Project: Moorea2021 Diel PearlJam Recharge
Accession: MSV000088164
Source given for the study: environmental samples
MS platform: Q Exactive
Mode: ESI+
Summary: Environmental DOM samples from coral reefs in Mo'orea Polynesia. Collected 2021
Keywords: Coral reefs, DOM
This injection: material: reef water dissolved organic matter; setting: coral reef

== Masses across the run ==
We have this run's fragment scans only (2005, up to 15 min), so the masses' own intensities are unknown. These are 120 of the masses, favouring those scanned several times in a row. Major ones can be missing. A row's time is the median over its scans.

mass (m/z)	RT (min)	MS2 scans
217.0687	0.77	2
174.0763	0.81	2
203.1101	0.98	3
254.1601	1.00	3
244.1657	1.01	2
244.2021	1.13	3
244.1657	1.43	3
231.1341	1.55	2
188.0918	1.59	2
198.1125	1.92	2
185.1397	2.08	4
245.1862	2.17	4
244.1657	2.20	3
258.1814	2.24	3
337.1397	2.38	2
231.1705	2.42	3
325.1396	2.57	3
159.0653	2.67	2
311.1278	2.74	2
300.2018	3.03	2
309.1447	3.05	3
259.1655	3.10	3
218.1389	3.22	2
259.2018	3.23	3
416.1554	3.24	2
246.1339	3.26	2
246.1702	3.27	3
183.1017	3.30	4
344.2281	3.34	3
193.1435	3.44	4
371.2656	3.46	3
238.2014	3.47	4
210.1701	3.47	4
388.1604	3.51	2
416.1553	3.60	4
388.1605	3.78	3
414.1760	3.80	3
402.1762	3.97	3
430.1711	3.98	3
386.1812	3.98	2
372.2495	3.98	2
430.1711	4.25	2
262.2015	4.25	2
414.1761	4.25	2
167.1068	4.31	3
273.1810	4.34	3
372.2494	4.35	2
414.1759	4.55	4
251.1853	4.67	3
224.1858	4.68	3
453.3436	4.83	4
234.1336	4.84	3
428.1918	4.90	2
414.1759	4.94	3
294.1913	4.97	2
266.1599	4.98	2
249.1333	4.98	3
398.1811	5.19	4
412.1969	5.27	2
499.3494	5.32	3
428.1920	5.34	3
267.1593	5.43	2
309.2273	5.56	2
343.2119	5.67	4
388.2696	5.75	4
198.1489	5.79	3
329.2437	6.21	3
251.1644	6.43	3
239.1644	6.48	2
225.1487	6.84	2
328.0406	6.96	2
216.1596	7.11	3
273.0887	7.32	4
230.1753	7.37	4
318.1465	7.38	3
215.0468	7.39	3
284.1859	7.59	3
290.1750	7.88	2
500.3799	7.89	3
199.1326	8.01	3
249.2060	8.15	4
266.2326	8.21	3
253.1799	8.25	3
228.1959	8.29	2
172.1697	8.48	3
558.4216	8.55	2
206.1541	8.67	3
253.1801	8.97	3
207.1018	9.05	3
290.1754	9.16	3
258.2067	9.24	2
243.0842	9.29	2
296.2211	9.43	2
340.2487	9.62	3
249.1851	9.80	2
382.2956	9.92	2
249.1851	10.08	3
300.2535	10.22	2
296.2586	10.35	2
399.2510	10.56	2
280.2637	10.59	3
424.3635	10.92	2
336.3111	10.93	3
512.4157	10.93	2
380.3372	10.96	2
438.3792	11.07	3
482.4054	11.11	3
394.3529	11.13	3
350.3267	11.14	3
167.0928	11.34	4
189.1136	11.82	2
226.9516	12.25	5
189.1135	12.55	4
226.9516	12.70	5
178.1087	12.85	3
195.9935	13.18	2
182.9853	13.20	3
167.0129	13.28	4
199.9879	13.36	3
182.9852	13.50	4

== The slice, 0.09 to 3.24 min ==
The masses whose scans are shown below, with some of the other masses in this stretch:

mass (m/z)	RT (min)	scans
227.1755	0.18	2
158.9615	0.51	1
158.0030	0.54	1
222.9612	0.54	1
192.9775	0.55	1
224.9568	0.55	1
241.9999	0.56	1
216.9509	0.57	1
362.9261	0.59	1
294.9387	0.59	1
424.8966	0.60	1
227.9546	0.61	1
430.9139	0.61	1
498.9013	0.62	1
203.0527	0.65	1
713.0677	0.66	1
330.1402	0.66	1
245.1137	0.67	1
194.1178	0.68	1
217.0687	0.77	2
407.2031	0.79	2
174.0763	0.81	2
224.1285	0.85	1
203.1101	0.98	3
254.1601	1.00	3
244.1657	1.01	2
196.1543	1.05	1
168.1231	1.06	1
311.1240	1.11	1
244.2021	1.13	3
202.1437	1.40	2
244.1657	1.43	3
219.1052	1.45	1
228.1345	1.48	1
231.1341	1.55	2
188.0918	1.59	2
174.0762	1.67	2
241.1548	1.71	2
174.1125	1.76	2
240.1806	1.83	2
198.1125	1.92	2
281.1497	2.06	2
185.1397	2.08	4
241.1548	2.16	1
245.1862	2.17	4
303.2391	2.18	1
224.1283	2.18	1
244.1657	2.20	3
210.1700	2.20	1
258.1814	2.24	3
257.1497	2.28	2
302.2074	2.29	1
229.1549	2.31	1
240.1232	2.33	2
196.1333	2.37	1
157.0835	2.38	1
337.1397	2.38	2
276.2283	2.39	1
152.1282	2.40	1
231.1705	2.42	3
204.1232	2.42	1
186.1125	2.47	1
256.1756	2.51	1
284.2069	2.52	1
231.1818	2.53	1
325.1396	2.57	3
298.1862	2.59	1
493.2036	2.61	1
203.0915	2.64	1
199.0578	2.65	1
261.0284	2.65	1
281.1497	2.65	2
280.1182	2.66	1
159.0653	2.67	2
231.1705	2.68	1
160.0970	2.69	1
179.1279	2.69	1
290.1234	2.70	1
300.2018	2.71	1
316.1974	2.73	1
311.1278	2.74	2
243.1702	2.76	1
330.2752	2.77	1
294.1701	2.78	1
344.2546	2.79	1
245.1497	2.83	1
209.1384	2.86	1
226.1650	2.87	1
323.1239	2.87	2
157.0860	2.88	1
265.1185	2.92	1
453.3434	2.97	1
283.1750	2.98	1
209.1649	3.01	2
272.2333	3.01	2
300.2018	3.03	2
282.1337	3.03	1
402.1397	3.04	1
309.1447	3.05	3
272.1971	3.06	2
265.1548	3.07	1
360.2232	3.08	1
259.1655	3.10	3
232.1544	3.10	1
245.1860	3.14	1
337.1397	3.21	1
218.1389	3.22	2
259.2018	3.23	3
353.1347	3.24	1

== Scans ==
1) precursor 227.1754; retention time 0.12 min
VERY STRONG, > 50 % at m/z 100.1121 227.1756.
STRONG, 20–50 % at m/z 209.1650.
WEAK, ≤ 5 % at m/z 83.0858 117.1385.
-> Tentatively 1,8-diazacyclotetradecane-2,7-dione, O=C1CCCCC(=O)NCCCCCCN1 (C12H22N2O2, [M+H]+).
Peak assignments: 100.1121 C6H14N+ | 209.1650 C12H21N2O+ (loss of H2O) | 227.1756 precursor
Possible structures for C12H22N2O2 [M+H]+ (probability): 1,8-diazacyclotetradecane-2,7-dione, O=C1CCCCC(=O)NCCCCCCN1: 0.65 | not listed: 0.35

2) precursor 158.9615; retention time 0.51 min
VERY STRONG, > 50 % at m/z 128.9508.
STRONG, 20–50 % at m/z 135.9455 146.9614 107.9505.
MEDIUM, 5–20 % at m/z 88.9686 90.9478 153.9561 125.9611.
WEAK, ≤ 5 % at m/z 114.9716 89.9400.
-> Likely salt cluster ion.

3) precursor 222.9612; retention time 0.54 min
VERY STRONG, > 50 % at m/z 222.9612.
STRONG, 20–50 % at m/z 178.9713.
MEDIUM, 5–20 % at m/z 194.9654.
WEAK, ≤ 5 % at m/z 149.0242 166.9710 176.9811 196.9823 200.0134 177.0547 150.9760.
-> Likely inorganic or metal-containing ion.

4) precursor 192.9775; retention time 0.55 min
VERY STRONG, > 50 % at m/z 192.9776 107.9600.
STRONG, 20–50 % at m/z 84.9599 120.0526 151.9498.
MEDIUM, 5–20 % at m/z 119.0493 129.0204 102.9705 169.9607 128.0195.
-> Reads as calcium adduct ion (CaC3H4N3O3Na+).

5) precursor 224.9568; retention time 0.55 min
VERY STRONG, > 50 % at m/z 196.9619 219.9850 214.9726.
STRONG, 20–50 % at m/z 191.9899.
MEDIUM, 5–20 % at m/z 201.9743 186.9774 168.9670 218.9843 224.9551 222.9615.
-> Likely inorganic or metal-containing ion.

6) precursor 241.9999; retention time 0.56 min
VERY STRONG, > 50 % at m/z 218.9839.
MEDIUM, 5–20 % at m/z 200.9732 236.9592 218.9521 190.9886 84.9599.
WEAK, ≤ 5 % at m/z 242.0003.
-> Likely inorganic or metal-containing ion.

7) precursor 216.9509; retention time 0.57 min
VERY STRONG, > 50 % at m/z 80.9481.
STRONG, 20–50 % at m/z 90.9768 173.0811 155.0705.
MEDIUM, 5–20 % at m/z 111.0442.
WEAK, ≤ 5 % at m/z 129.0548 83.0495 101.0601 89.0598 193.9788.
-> Likely inorganic or metal-containing ion.

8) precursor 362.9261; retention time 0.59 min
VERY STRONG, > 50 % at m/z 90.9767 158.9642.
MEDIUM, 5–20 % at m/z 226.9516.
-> Likely salt cluster ion.

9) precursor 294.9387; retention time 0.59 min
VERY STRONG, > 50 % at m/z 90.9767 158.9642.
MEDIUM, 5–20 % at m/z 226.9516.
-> Likely salt cluster ion.

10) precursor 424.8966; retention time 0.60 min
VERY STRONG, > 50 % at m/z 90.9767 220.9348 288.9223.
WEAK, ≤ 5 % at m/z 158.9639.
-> Likely inorganic or metal-containing ion. This scan alone may not settle the call.

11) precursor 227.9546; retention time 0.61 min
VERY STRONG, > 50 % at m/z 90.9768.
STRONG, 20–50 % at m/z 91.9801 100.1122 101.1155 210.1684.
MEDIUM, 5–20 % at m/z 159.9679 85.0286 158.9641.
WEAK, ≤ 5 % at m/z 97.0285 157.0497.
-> Likely inorganic or metal-containing ion.

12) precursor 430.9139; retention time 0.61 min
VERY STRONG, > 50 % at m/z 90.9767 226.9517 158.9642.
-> Likely salt cluster ion.

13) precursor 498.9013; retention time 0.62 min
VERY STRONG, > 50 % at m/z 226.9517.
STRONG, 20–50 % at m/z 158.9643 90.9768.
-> Likely salt cluster ion.

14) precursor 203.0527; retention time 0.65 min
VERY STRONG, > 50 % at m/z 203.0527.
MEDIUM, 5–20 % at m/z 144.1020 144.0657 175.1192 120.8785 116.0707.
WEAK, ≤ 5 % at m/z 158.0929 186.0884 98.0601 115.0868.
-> Tentative composition C6H12NaO6+. This scan alone may not settle the call.

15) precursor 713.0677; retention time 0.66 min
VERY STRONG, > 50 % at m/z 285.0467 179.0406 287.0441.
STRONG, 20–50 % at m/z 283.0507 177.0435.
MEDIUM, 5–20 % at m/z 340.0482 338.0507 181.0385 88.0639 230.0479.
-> Not annotated.

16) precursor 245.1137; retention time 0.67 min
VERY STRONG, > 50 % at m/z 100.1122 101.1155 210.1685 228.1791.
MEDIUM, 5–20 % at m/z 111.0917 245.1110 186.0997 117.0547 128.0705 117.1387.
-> Tentative composition C10H17N2O5+. This scan alone may not settle the call.

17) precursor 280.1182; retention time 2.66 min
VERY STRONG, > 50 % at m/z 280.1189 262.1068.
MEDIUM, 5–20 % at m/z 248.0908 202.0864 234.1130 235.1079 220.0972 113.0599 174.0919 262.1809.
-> The ion is C14H18NO5+.
Peak assignments: 113.0599 C6H9O2+ | 174.0919 C11H12NO+ | 202.0864 C12H12NO2+ (loss of C2H6O3) | 220.0972 C12H14NO3+ (loss of C2H4O2) | 234.1130 C13H16NO3+ (loss of CH2O2) | 262.1068 C14H16NO4+ (loss of H2O) | 280.1189 precursor

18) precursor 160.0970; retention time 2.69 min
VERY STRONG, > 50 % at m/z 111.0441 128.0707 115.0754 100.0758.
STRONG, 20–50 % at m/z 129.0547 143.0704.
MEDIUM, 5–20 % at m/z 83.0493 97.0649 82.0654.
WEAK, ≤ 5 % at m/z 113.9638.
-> The ion is C7H14NO3+. Class: Fatty Acyls.
Peak assignments: 82.0654 C5H8N+ (loss of C2H6O3) | 83.0493 C5H7O+ (loss of C2H7NO2) | 97.0649 C6H9O+ (loss of CH5NO2) | 100.0758 C5H10NO+ (loss of C2H4O2) | 111.0441 C6H7O2+ | 115.0754 C6H11O2+ (loss of CH3NO) | 128.0707 C6H10NO2+ (loss of CH4O) | 129.0547 C6H9O3+ (loss of CH5N) | 143.0704 C7H11O3+ (loss of NH3)

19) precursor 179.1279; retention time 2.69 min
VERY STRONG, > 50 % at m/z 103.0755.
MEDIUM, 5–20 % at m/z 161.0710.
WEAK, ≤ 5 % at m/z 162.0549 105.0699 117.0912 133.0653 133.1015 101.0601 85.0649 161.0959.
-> C8H19O4+; most likely C8H18O4 as [M+H]+. No structure assigned.
Peak assignments: 103.0755 C5H11O2+ (loss of C3H8O2) | 117.0912 C6H13O2+ (loss of C2H6O2)
Possible structures for C8H18O4 [M+H]+ (probability): 2-(2-(2-ethoxyethoxy)ethoxy)ethanol, COCCOCCOCCOC: 0.13 | 3-[3-(2-hydroxyethoxy)propoxy]propan-1-ol, OCCCOCCCOCCO: 0.04 | not listed: 0.83

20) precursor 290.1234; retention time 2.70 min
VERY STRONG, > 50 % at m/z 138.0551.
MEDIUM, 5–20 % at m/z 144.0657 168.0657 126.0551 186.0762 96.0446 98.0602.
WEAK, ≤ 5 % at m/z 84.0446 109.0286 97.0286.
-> The ion is C12H20NO7+. Class: Organooxygen compounds.
Peak assignments: 96.0446 C5H6NO+ | 98.0602 C5H8NO+ | 126.0551 C6H8NO2+ | 138.0551 C7H8NO2+ | 144.0657 C6H10NO3+ | 168.0657 C8H10NO3+ | 186.0762 C8H12NO4+

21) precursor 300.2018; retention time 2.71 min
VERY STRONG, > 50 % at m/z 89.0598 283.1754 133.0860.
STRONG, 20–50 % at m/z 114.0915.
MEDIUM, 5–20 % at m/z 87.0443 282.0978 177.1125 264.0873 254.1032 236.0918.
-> The ion is C12H30NO7+. Class: Organooxygen compounds.
Peak assignments: 87.0443 C4H7O2+ | 89.0598 C4H9O2+ | 133.0860 C6H13O3+ | 283.1754 C12H27O7+ (loss of NH3)

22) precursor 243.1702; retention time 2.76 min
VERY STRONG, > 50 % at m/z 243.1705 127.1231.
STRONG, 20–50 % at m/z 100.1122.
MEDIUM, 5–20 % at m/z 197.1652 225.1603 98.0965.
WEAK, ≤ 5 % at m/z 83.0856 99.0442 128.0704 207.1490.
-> C12H23N2O3+; most likely C12H22N2O3 as [M+H]+. No structure assigned.
Peak assignments: 83.0856 C6H11+ | 98.0965 C6H12N+ | 99.0442 C5H7O2+ | 100.1122 C6H14N+ | 127.1231 C7H15N2+ | 128.0704 C6H10NO2+ | 197.1652 C11H21N2O+ (loss of CH2O2) | 207.1490 C12H19N2O+ (loss of 2 H2O) | 225.1603 C12H21N2O2+ (loss of H2O) | 243.1705 precursor

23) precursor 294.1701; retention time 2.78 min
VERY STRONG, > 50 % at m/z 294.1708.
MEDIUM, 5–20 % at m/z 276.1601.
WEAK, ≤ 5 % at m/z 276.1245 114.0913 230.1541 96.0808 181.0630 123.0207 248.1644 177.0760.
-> The ion is C16H24NO4+.
Peak assignments: 96.0808 C6H10N+ | 114.0913 C6H12NO+ | 230.1541 C15H20NO+ (loss of CH2O2 + H2O) | 248.1644 C15H22NO2+ (loss of CH2O2) | 276.1601 C16H22NO3+ (loss of H2O) | 294.1708 precursor

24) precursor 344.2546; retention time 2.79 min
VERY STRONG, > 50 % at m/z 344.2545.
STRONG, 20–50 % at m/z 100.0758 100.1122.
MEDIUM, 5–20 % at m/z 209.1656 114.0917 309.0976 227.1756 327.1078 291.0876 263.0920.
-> C17H34N3O4+; most likely C17H33N3O4 as [M+H]+. No structure assigned.
Peak assignments: 100.0758 C5H10NO+ | 100.1122 C6H14N+ | 114.0917 C6H12NO+ | 209.1656 C12H21N2O+ | 227.1756 C12H23N2O2+ | 344.2545 precursor

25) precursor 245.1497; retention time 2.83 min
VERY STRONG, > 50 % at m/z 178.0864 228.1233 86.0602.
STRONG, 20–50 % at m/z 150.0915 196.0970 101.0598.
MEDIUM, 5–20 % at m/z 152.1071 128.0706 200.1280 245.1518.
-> The ion is C11H21N2O4+.
Peak assignments: 86.0602 C4H8NO+ | 101.0598 C5H9O2+ | 128.0706 C6H10NO2+ | 150.0915 C9H12NO+ | 152.1071 C9H14NO+ (loss of C2H7NO3) | 178.0864 C10H12NO2+ | 196.0970 C10H14NO3+ | 200.1280 C10H18NO3+ (loss of CH3NO) | 228.1233 C11H18NO4+ (loss of NH3) | 245.1518 precursor

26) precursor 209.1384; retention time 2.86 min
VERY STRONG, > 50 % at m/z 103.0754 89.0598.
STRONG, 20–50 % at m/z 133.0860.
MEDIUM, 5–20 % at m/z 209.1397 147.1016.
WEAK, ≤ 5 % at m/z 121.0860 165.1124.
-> The ion is C9H21O5+. Class: Organooxygen compounds.
Peak assignments: 89.0598 C4H9O2+ | 103.0754 C5H11O2+ | 133.0860 C6H13O3+ (loss of C3H8O2) | 147.1016 C7H15O3+ (loss of C2H6O2) | 209.1397 precursor

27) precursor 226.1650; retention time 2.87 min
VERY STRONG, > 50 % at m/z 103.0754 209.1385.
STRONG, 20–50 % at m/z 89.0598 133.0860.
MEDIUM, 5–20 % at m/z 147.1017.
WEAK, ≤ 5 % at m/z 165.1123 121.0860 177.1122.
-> [M+NH4]+ of C9H20O5, probably COCCOCCOCCOCCO. Class: Organooxygen compounds.
Peak assignments: 89.0598 C4H9O2+ | 103.0754 C5H11O2+ (*CCOCCOC) | 133.0860 C6H13O3+ | 147.1017 C7H15O3+ (*CCOCCOCCOC) | 165.1123 C7H17O4+ (loss of C2H7NO) | 209.1385 C9H21O5+ (loss of NH3)
Possible structures for C9H20O5 [M+NH4]+ (probability): COCCOCCOCCOCCO: 0.81 | not listed: 0.19

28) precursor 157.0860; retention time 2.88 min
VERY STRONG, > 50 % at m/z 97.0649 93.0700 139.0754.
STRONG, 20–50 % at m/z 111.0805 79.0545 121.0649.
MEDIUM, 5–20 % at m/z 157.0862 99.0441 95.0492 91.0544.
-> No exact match. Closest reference: Terrein, CC=CC1=CC(=O)C(O)C1O ([M+H]+ 155.0703), shifted by +2.0157 (+H2). So [M+H]+ of C8H12O3. The link is tentative.
Peak assignments: 79.0545 C6H7+ (loss of C2H6O3) | 91.0544 C7H7+ | 93.0700 C7H9+ (loss of CH2O2 + H2O) | 95.0492 C6H7O+ (loss of C2H6O2) | 97.0649 C6H9O+ (loss of C2H4O2) | 111.0805 C7H11O+ (loss of CH2O2) | 121.0649 C8H9O+ (loss of 2 H2O) | 139.0754 C8H11O2+ (loss of H2O) | 157.0862 precursor

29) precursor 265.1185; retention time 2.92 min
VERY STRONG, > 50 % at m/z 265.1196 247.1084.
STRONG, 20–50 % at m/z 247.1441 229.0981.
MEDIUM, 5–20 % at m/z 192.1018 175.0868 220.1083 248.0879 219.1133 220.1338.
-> The ion is C13H17N2O4+.
Peak assignments: 175.0868 C10H11N2O+ (loss of C3H6O3) | 192.1018 C11H14NO2+ (loss of C2H3NO2) | 219.1133 C12H15N2O2+ (loss of CH2O2) | 229.0981 C13H13N2O2+ (loss of 2 H2O) | 247.1084 C13H15N2O3+ (loss of H2O) | 265.1196 precursor

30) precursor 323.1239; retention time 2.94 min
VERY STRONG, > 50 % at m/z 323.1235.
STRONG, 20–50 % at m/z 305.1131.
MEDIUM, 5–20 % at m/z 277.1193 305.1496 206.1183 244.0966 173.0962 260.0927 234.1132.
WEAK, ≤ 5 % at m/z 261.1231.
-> The ion is C15H19N2O6+.
Peak assignments: 173.0962 C12H13O+ | 206.1183 C12H16NO2+ | 234.1132 C13H16NO3+ (loss of C2H3NO3) | 244.0966 C14H14NO3+ (loss of CH5NO3) | 260.0927 C14H14NO4+ (loss of CH5NO2) | 261.1231 C14H17N2O3+ (loss of CH2O3) | 277.1193 C14H17N2O4+ (loss of CH2O2) | 305.1131 C15H17N2O5+ (loss of H2O) | 323.1235 precursor

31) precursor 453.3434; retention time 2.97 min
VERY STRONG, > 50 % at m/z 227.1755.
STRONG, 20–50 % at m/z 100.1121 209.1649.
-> The ion is C24H45N4O4+.
Peak assignments: 100.1121 C6H14N+ | 209.1649 C12H21N2O+ | 227.1755 C12H23N2O2+

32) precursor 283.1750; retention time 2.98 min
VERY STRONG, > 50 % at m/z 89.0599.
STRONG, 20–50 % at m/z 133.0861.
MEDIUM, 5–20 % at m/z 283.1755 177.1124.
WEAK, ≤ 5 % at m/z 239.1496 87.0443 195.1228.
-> [M+H]+ of Hexaethylene glycol (C12H26O7); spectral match. OCCOCCOCCOCCOCCOCCO. Class: Organic oxygen compounds > Organooxygen compounds.
Peak assignments: 87.0443 C4H7O2+ | 89.0599 C4H9O2+ (*CCOCCO) | 133.0861 C6H13O3+ (*CCOCCOCCO) | 177.1124 C8H17O4+ (*CCOCCOCCOCCO) | 195.1228 C8H19O5+ (*OCCOCCOCCOCCO) | 239.1496 C10H23O6+ (loss of C2H4O) | 283.1755 precursor

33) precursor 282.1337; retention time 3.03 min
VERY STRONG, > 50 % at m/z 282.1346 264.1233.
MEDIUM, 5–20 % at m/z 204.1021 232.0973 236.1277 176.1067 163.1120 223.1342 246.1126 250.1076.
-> C14H20NO5+; most likely C14H19NO5 as [M+H]+. No structure assigned.
Peak assignments: 163.1120 C11H15O+ | 176.1067 C11H14NO+ | 204.1021 C12H14NO2+ (loss of C2H6O3) | 232.0973 C13H14NO3+ | 236.1277 C13H18NO3+ (loss of CH2O2) | 246.1126 C14H16NO3+ (loss of 2 H2O) | 250.1076 C13H16NO4+ (loss of CH4O) | 264.1233 C14H18NO4+ (loss of H2O) | 282.1346 precursor

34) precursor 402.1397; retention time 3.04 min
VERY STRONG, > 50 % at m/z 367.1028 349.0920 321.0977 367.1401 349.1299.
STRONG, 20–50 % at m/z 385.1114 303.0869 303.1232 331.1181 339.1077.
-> C17H24NO10+; most likely C17H20O10 as [M+NH4]+. No structure assigned.
Peak assignments: 303.0869 C16H15O6+ | 321.0977 C16H17O7+ | 339.1077 C16H19O8+ (loss of CH5NO2) | 349.0920 C17H17O8+ (loss of 2 H2O + NH3) | 367.1028 C17H19O9+ (loss of H2O + NH3)

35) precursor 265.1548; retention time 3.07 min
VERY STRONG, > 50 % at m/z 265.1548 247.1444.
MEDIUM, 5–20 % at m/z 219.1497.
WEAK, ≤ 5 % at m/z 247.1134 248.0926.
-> The ion is C14H21N2O3+.
Peak assignments: 219.1497 C13H19N2O+ (loss of CH2O2) | 247.1444 C14H19N2O2+ (loss of H2O) | 265.1548 precursor
Possible structures for C14H20N2O3 [M+H]+ (probability): CC(C)C(NC(=O)CNCc1ccccc1)C(=O)O: 0.05 | Phenylalanylvaline, CC(C)C(NC(=O)C(N)Cc1ccccc1)C(=O)O: 0.04 | Valylphenylalanine, CC(C)C(N)C(=O)NC(Cc1ccccc1)C(=O)O: 0.04 | not listed: 0.87

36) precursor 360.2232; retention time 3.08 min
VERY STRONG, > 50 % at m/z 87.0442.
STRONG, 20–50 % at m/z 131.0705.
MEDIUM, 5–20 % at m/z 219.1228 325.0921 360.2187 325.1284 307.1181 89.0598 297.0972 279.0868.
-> The ion is C14H34NO9+. Another ion of the same compound would help confirm this.
Peak assignments: 87.0442 C4H7O2+ | 89.0598 C4H9O2+ | 131.0705 C6H11O3+

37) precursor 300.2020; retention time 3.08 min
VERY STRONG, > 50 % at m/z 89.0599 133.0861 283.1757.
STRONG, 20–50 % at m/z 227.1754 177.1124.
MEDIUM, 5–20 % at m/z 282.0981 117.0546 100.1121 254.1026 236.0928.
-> Comes out with scan 32, and the two masses fit one molecule, C12H26O7, as [M+H]+ there and [M+NH4]+ here. [M+NH4]+ of C12H26O7: Hexaethylene glycol, OCCOCCOCCOCCOCCOCCO. Class: Organooxygen compounds.
Peak assignments: 89.0599 C4H9O2+ (*CCOCCO) | 117.0546 C5H9O3+ | 133.0861 C6H13O3+ (*CCOCCOCCO) | 283.1757 C12H27O7+ (loss of NH3)
Possible structures for C12H26O7 [M+NH4]+ (probability): Hexaethylene glycol, OCCOCCOCCOCCOCCOCCO: 0.91 | not listed: 0.09

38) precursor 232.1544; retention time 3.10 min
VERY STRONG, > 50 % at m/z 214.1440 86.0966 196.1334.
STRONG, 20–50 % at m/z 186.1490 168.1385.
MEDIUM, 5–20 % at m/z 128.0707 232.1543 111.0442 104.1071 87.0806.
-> The ion is C11H22NO4+.
Peak assignments: 86.0966 C5H12N+ | 87.0806 C5H11O+ | 104.1071 C5H14NO+ | 111.0442 C6H7O2+ | 128.0707 C6H10NO2+ | 168.1385 C10H18NO+ (loss of CH2O2 + H2O) | 186.1490 C10H20NO2+ (loss of CH2O2) | 196.1334 C11H18NO2+ (loss of 2 H2O) | 214.1440 C11H20NO3+ (loss of H2O) | 232.1543 precursor

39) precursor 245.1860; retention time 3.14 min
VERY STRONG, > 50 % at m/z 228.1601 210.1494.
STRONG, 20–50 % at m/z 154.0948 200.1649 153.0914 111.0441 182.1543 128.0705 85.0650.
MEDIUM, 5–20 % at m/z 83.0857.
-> Tentative composition C12H25N2O3+.
Peak assignments: 83.0857 C6H11+ | 85.0650 C5H9O+ | 111.0441 C6H7O2+ | 128.0705 C6H10NO2+ | 153.0914 C9H13O2+ | 182.1543 C11H20NO+ (loss of CH5NO2) | 200.1649 C11H22NO2+ (loss of CH3NO) | 210.1494 C12H20NO2+ (loss of H2O + NH3) | 228.1601 C12H22NO3+ (loss of NH3)

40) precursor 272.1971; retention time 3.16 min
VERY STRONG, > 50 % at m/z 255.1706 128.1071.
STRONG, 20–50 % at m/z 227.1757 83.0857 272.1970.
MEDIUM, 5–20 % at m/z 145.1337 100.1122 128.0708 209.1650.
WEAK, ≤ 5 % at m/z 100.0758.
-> The ion is C13H26N3O3+. Class: Carboxylic acids and derivatives.
Peak assignments: 83.0857 C6H11+ | 100.0758 C5H10NO+ | 100.1122 C6H14N+ | 128.0708 C6H10NO2+ | 128.1071 C7H14NO+ | 145.1337 C7H17N2O+ | 209.1650 C12H21N2O+ (loss of CH5NO2) | 227.1757 C12H23N2O2+ (loss of CH3NO) | 255.1706 C13H23N2O3+ (loss of NH3) | 272.1970 precursor

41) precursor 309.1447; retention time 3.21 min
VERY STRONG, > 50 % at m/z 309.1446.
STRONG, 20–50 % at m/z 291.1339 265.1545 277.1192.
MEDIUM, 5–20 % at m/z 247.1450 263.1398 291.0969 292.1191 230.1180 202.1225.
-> The ion is C15H21N2O5+.
Peak assignments: 202.1225 C13H16NO+ | 230.1180 C14H16NO2+ (loss of CH5NO3) | 247.1450 C14H19N2O2+ (loss of CH2O3) | 263.1398 C14H19N2O3+ (loss of CH2O2) | 265.1545 C14H21N2O3+ (loss of CO2) | 277.1192 C14H17N2O4+ (loss of CH4O) | 291.1339 C15H19N2O4+ (loss of H2O) | 292.1191 C15H18NO5+ (loss of NH3) | 309.1446 precursor

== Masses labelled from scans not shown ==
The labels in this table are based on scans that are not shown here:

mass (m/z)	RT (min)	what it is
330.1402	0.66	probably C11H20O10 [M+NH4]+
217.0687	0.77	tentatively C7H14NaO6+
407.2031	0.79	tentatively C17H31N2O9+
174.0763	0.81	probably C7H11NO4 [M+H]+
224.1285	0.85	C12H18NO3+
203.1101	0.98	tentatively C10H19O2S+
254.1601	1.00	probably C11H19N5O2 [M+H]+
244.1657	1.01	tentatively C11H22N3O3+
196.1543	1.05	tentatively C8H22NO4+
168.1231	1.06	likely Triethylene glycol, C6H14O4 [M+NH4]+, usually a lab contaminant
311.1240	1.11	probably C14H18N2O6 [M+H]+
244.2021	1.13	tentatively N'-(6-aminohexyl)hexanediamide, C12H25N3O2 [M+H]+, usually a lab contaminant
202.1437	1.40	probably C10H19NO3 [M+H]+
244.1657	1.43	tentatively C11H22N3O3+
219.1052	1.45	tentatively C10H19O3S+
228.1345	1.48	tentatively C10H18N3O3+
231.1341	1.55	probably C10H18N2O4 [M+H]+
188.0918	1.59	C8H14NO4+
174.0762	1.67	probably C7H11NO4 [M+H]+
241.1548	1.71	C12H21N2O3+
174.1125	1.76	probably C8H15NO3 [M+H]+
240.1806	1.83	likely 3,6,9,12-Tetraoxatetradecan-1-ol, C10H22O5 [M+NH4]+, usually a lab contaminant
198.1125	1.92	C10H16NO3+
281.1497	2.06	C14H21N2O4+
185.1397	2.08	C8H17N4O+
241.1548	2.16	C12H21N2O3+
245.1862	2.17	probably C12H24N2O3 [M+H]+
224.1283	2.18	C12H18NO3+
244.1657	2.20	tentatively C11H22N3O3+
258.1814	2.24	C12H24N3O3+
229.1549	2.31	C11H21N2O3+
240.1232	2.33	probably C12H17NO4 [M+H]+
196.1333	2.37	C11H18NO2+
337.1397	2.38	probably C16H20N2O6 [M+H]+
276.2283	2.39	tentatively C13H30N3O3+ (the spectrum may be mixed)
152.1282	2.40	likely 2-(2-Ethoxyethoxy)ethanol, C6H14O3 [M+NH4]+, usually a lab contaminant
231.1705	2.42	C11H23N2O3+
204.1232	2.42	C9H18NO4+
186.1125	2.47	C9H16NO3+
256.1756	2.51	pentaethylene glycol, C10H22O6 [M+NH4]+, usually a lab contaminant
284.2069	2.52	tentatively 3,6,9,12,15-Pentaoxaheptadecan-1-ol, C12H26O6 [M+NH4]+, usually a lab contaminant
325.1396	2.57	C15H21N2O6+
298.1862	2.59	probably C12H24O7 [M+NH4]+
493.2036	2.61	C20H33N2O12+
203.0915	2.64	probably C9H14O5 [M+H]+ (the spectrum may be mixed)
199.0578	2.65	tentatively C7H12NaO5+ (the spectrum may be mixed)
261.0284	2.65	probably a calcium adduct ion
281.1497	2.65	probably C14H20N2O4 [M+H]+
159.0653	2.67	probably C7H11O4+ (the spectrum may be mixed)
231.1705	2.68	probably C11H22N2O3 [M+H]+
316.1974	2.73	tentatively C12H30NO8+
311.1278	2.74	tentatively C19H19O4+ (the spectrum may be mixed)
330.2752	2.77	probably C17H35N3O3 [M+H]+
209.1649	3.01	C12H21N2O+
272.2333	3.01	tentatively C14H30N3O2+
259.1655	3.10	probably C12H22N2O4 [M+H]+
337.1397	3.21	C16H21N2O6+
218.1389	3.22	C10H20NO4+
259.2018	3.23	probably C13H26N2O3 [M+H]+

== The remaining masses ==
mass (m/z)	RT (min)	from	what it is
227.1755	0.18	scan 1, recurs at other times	tentatively 1,8-diazacyclotetradecane-2,7-dione, C12H22N2O2 [M+H]+, usually a lab contaminant (perhaps background, or a peak's tail)
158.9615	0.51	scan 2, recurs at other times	probably a salt cluster ion (perhaps background, or a peak's tail)
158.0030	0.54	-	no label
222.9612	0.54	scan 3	probably an inorganic or metal-containing ion
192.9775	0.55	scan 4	probably a calcium adduct ion
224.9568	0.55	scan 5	probably an inorganic or metal-containing ion
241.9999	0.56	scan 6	probably an inorganic or metal-containing ion
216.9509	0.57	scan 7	probably an inorganic or metal-containing ion
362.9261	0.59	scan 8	probably a salt cluster ion
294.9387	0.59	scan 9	probably a salt cluster ion
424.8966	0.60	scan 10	probably an inorganic or metal-containing ion
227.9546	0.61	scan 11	probably an inorganic or metal-containing ion
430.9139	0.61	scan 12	probably a salt cluster ion
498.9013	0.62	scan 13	probably a salt cluster ion
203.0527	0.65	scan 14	tentatively C6H12NaO6+
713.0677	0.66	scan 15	no label
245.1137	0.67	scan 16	tentatively C10H17N2O5+
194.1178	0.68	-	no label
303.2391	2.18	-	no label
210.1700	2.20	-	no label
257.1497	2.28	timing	probably [M+NH4]+ of the molecule that gives 240.1232 (C12H17NO4)
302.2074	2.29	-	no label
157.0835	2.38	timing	probably [M+Na]+ of the molecule that gives 152.1282 (likely 2-(2-Ethoxyethoxy)ethanol), usually a lab contaminant
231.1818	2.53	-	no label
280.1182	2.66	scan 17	C14H18NO5+
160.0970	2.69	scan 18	C7H14NO3+
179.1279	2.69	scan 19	probably C8H18O4 [M+H]+
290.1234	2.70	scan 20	C12H20NO7+
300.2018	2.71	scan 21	C12H30NO7+, in a PEG-type series, so probably a contaminant
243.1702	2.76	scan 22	probably C12H22N2O3 [M+H]+
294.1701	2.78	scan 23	C16H24NO4+
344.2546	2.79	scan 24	probably C17H33N3O4 [M+H]+
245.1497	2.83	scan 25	C11H21N2O4+
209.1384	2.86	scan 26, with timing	probably [M+H]+ of the molecule that gives 226.1650 (likely COCCOCCOCCOCCO), usually a lab contaminant
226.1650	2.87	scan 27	likely COCCOCCOCCOCCO, C9H20O5 [M+NH4]+, usually a lab contaminant
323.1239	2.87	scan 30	C15H19N2O6+
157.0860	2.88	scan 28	probably C8H12O3 [M+H]+
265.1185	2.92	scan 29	C13H17N2O4+
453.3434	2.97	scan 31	C24H45N4O4+
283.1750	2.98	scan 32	putatively Hexaethylene glycol, C12H26O7 [M+H]+, usually a lab contaminant
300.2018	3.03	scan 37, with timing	probably [M+NH4]+ of the molecule that gives 283.1750 (putatively Hexaethylene glycol), usually a lab contaminant
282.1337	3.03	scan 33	probably C14H19NO5 [M+H]+
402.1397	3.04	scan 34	probably C17H20O10 [M+NH4]+
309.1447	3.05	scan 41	C15H21N2O5+
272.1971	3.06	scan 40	C13H26N3O3+
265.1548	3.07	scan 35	C14H21N2O3+
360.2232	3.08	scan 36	probably C14H34NO9+
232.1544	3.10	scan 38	C11H22NO4+
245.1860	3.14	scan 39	tentatively C12H25N2O3+
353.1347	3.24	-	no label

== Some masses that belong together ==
- At 2.33 min, 2 masses probably come from one molecule, C12H17NO4: 240.1232 [M+H]+ and 257.1497 [M+NH4]+.
- At 2.40 min, 2 masses probably come from one molecule, likely 2-(2-Ethoxyethoxy)ethanol (C6H14O3), usually a lab contaminant: 152.1282 [M+NH4]+ and 157.0835 [M+Na]+.
- At 2.87 min, 2 masses probably come from one molecule, likely COCCOCCOCCOCCO (C9H20O5), usually a lab contaminant: 226.1650 [M+NH4]+ and 209.1384 [M+H]+.
- At 2.98 min, 2 masses probably come from one molecule, putatively Hexaethylene glycol (C12H26O7), usually a lab contaminant: 283.1750 [M+H]+ and 300.2018 [M+NH4]+.